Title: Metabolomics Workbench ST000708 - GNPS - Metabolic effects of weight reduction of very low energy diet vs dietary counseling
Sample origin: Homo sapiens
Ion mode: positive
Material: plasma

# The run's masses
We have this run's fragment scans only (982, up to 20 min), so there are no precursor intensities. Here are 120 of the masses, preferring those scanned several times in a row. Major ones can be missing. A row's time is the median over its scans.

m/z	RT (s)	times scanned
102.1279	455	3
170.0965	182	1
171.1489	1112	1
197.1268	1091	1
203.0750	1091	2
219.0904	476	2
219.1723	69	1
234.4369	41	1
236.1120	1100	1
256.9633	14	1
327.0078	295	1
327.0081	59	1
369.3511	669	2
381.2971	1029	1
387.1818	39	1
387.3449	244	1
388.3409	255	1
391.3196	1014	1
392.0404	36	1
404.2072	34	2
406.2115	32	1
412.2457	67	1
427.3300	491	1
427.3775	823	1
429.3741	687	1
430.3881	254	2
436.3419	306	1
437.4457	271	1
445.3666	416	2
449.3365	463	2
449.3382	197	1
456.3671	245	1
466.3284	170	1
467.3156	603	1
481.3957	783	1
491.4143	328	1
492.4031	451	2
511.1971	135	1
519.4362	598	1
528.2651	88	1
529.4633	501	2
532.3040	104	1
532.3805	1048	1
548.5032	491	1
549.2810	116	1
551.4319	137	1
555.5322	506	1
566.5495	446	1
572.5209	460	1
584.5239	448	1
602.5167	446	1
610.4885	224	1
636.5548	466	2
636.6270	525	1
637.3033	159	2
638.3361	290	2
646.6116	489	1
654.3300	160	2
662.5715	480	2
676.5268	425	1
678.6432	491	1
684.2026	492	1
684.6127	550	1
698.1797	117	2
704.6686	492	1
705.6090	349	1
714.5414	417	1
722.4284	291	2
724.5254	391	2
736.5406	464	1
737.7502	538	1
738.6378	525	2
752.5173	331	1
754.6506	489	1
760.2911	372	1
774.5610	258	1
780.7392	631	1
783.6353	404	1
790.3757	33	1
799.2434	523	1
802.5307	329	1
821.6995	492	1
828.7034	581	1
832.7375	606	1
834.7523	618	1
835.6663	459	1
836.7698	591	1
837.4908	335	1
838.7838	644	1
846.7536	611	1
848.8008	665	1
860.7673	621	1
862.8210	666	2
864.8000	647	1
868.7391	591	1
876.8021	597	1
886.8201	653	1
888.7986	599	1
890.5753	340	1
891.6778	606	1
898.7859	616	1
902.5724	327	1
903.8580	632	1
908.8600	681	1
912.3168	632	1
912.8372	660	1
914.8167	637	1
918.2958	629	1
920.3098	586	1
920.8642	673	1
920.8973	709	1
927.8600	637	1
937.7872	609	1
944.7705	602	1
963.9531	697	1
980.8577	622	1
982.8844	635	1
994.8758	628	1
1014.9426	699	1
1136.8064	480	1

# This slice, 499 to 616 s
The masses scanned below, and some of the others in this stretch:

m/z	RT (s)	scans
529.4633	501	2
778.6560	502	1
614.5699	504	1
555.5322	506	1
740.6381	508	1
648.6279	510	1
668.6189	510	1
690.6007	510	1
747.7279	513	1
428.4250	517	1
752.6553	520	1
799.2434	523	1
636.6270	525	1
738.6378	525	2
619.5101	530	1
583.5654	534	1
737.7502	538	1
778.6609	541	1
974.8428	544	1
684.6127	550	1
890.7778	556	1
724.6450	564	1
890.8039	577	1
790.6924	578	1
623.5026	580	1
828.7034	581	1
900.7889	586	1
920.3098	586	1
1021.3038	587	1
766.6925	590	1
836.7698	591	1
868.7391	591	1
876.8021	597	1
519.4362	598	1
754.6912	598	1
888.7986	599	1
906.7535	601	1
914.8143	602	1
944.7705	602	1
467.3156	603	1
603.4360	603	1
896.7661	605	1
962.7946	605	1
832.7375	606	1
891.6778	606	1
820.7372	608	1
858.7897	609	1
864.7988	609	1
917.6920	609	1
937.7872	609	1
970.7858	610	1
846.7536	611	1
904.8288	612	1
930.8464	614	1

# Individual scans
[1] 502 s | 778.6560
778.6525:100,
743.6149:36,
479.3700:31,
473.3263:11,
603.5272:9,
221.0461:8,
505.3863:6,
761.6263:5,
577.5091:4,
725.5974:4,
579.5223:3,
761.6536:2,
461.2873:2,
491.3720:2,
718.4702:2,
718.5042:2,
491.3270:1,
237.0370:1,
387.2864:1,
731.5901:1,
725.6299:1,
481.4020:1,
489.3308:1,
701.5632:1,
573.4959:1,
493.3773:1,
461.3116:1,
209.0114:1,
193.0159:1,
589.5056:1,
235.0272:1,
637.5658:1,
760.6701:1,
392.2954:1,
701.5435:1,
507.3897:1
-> Ion formula probably C47H88NO7+.
Peak assignments:
778.6525 precursor
761.6263 C47H85O7+ loss of NH3
743.6149 C47H83O6+ loss of H2O + NH3
505.3863 C31H53O5+
491.3720 C30H51O5+
479.3700 C29H51O5+

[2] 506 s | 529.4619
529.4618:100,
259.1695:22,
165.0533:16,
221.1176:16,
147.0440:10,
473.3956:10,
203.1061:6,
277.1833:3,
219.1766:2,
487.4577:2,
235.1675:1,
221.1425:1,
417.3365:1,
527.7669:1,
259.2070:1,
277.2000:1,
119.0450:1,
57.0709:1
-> [M+H]+ of C35H60O3; a weak lead is CCCCCCCCCCCCCCCCCCOC(=O)C=Cc1cc(C(C)(C)C)c(O)c(C(C)(C)C)c1 or something close to it. Estimated probability 0.67.
Peak assignments:
529.4618 precursor
473.3956 C31H53O3+ loss of C4H8
417.3365 C27H45O3+
259.1695 C17H23O2+
221.1176 C13H17O3+
203.1061 C13H15O2+
147.0440 C9H7O2+

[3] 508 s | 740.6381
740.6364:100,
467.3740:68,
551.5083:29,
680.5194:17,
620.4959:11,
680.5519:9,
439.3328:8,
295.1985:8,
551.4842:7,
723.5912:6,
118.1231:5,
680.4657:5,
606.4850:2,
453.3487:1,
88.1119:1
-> Composition C44H86NO7+; not identified further. This scan alone may not settle the call.

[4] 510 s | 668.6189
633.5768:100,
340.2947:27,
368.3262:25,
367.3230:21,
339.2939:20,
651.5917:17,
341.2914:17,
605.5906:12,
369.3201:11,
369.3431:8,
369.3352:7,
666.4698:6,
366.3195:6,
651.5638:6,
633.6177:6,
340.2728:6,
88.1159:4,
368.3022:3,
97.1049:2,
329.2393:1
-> Ion formula probably C41H82NO5+. This scan alone may not settle the call.

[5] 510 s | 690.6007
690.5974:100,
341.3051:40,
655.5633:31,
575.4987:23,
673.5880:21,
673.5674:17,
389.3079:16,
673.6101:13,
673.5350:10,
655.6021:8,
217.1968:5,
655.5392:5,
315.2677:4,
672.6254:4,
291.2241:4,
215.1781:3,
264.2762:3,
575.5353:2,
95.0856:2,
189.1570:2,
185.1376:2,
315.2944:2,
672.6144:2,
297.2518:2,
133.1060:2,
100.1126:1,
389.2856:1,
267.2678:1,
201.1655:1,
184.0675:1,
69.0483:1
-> Ion formula probably C41H81NNaO5+. This ion alone may not settle the call.

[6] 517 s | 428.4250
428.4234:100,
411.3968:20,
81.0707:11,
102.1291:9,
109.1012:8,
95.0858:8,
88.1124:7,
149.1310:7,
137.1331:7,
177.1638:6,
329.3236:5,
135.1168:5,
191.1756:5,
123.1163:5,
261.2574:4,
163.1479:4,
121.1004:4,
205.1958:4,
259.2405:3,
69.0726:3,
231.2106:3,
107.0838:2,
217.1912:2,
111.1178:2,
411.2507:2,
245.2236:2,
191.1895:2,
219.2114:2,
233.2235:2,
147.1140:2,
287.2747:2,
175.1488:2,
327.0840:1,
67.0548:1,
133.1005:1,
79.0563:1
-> Ion formula probably C30H54N+. This scan alone may not settle the call. Estimated probability 0.78.
Peak assignments:
428.4234 precursor
411.3968 C30H51+ loss of NH3
261.2574 C19H33+
259.2405 C19H31+
231.2106 C17H27+
219.2114 C16H27+
205.1958 C15H25+
177.1638 C13H21+
175.1488 C13H19+
163.1479 C12H19+
137.1331 C10H17+
135.1168 C10H15+
133.1005 C10H13+
123.1163 C9H15+
121.1004 C9H13+
109.1012 C8H13+
95.0858 C7H11+
88.1124 C5H14N+
81.0707 C6H9+
67.0548 C5H7+
Structure candidates for C30H53N [M+H]+, most likely first:
CCCNC1CCC2(C)C(=CCC3C2CCC2(C)C(C(C)CCCC(C)C)CCC32)C1 (0.06)
CC(C)CCCC(C)C1CCC2C3CC=C4CC(NC(C)C)CCC4(C)C3CCC12C (0.06)
C=CCC1C(N)CCC2(C)C1CCC1C3CCC(C(C)CCCC(C)C)C3(C)CCC12 (0.04)
CC(C)CCCC(C)C1CCC2C3CC=C4CC(C(C)(C)N)CCC4(C)C3CCC12C (0.04)
CC(C)C1CCC2(C)CCC3(C)C(CCC4C5(C)CCC(N)C(C)(C)C5CCC43C)C12 (0.04)
none of these (0.76)

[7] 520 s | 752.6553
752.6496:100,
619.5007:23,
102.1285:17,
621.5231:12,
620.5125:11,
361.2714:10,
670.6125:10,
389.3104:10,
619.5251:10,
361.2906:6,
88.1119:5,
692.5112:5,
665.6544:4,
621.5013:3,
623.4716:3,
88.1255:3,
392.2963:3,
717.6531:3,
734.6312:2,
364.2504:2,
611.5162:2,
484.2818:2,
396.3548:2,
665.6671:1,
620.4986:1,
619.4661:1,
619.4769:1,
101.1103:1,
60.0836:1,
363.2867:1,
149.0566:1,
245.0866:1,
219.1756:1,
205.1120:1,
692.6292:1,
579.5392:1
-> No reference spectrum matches. Formula: undetermined. By mass alone: 102.1285 C6H16N+, 88.1119 C5H14N+.

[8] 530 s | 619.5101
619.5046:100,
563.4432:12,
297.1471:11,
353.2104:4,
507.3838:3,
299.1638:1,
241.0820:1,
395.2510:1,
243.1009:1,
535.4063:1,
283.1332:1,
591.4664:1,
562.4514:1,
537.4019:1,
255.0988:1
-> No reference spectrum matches. Tentative formulas, best first: C42H67O3+, score 0.16.

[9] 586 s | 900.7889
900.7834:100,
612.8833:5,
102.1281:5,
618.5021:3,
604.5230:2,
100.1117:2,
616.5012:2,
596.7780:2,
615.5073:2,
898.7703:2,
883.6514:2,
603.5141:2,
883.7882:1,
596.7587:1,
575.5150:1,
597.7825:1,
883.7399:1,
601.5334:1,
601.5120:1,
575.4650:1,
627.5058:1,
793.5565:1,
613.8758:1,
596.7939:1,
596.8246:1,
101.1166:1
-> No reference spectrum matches. Formula: undetermined. By mass alone: 102.1281 C6H16N+, 100.1117 C6H14N+.

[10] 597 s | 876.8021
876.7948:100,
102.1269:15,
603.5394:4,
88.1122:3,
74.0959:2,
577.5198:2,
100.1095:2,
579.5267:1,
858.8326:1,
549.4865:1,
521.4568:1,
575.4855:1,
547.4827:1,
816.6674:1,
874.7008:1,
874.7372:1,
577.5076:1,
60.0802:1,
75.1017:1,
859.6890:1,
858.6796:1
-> Composition C55H106NO6+; not identified further. Estimated probability 0.90. Likely class: Glycerolipids.
Peak assignments:
876.7948 precursor
577.5198 C37H69O4+
549.4865 C35H65O4+
521.4568 C33H61O4+

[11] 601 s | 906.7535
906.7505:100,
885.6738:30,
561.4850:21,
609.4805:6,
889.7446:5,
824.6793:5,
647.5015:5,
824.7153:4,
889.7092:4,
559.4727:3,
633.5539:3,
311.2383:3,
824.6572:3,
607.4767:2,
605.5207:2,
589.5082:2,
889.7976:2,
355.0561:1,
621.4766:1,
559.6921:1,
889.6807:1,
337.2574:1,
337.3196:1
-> Composition C58H100NO6+; not identified further.

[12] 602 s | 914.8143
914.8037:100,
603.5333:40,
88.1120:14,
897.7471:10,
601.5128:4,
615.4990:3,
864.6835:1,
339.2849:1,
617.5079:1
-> Composition C58H108NO6+; not identified further. Estimated probability 0.99. Likely class: Glycerolipids.
Peak assignments:
615.4990 C39H67O5+
603.5333 C39H71O4+

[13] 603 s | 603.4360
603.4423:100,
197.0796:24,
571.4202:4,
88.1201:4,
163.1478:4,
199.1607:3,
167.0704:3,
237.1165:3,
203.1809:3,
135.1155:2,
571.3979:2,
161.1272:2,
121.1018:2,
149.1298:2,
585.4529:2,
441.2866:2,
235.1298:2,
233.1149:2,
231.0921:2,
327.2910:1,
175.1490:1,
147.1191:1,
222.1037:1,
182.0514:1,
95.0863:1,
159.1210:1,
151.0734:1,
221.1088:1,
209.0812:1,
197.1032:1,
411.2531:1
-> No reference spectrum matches. Formula: undetermined. By mass alone: 163.1478 C12H19+, 121.1018 C9H13+.

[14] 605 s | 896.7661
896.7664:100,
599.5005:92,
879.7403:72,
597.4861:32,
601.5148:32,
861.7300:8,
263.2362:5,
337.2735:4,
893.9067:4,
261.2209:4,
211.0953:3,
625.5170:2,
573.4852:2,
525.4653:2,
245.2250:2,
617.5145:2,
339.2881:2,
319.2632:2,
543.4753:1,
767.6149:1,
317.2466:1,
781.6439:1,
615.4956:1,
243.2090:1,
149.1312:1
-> triacylglycerol; TG 54:6; C57H98O6; [M+NH4]+.
Peak assignments:
896.7664 precursor
879.7403 C57H99O6+ loss of NH3
861.7300 C57H97O5+ loss of H2O + NH3
601.5148 C39H69O4+
599.5005 C39H67O4+
597.4861 C39H65O4+
337.2735 C21H37O3+
263.2362 C18H31O+

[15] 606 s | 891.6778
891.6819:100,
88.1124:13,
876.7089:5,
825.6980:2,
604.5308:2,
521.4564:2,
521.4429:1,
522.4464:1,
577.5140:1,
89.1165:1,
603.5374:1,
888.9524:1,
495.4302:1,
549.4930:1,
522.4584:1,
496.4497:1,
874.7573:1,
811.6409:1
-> Ion formula probably C55H96KO6+. This ion alone may not settle the call.

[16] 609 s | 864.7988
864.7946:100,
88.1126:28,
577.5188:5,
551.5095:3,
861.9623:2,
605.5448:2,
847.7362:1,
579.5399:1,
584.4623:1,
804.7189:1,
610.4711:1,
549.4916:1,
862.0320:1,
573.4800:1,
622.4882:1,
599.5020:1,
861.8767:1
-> Ion formula probably C54H106NO6+. This scan alone may not settle the call. Estimated probability 0.78.
Peak assignments:
864.7946 precursor
577.5188 C37H69O4+

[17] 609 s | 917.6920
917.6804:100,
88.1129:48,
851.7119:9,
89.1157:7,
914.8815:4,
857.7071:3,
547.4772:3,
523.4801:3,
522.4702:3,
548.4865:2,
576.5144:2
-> Appears at about the same time as scan 14, and together they fit one molecule, C57H98O6, as [M+NH4]+ there and [M+K]+ here. The ion is then C57H98KO6+.

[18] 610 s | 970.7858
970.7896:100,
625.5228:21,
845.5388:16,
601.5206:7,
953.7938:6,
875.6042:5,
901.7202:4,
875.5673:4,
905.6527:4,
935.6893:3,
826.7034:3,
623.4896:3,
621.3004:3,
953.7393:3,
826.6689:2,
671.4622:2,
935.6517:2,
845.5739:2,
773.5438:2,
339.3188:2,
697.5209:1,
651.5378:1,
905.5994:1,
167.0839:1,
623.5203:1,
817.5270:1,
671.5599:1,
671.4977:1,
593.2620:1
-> Composition C63H104NO6+; not identified further.

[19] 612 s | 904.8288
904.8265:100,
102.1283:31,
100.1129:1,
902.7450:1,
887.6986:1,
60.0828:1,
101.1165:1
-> Ion formula probably C57H110NO6+. Estimated probability 0.72.

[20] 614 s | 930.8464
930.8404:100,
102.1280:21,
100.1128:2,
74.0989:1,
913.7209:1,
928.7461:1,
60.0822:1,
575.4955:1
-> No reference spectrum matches. Formula: undetermined. By mass alone: 102.1280 C6H16N+, 100.1128 C6H14N+.

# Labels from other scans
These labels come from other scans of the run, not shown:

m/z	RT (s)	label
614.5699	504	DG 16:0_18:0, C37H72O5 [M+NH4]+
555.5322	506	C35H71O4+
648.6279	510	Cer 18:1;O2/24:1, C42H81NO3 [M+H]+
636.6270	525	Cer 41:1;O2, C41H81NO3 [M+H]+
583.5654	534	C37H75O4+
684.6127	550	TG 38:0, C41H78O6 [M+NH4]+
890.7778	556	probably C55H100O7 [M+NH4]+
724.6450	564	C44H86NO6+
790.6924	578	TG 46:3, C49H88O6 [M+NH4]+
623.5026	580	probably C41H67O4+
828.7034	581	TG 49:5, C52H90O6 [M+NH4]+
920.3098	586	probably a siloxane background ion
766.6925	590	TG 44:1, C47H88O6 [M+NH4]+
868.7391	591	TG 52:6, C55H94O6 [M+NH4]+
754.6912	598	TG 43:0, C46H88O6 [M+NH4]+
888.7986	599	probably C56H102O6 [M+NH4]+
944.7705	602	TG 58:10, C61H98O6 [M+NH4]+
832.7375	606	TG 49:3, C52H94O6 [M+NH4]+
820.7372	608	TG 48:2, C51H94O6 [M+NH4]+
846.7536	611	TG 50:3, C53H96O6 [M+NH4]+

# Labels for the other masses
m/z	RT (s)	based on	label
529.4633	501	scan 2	tentatively CCCCCCCCCCCCCCCCCCOC(=O)C=Cc1cc(C(C)(C)C)c(O)c(C(C)(C)C)c1 or an isomer, C35H60O3 [M+H]+, usually a lab contaminant
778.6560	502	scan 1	tentatively C47H88NO7+
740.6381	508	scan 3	probably C44H86NO7+
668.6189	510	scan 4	tentatively C41H82NO5+
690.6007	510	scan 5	tentatively C41H81NNaO5+
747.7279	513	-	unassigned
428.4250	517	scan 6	tentatively C30H54N+
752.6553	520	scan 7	unassigned
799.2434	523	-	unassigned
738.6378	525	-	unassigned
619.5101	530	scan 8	unassigned
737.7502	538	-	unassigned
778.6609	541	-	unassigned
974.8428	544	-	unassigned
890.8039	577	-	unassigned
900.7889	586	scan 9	unassigned
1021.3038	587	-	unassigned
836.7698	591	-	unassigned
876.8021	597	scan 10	C55H106NO6+
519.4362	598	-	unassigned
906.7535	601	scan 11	probably C58H100NO6+
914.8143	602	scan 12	C58H108NO6+
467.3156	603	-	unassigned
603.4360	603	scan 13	unassigned
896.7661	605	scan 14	TG 54:6, C57H98O6 [M+NH4]+
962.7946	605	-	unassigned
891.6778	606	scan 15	tentatively C55H96KO6+
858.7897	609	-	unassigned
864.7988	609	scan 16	tentatively C54H106NO6+
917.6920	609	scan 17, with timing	probably [M+K]+ of the molecule that gives 896.7661 (TG 54:6)
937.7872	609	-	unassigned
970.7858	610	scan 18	probably C63H104NO6+
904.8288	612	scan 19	tentatively C57H110NO6+
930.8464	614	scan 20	unassigned

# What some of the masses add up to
- At 605 s, 2 masses probably come from one molecule, TG 54:6 (C57H98O6): 896.7661 [M+NH4]+ and 917.6920 [M+K]+.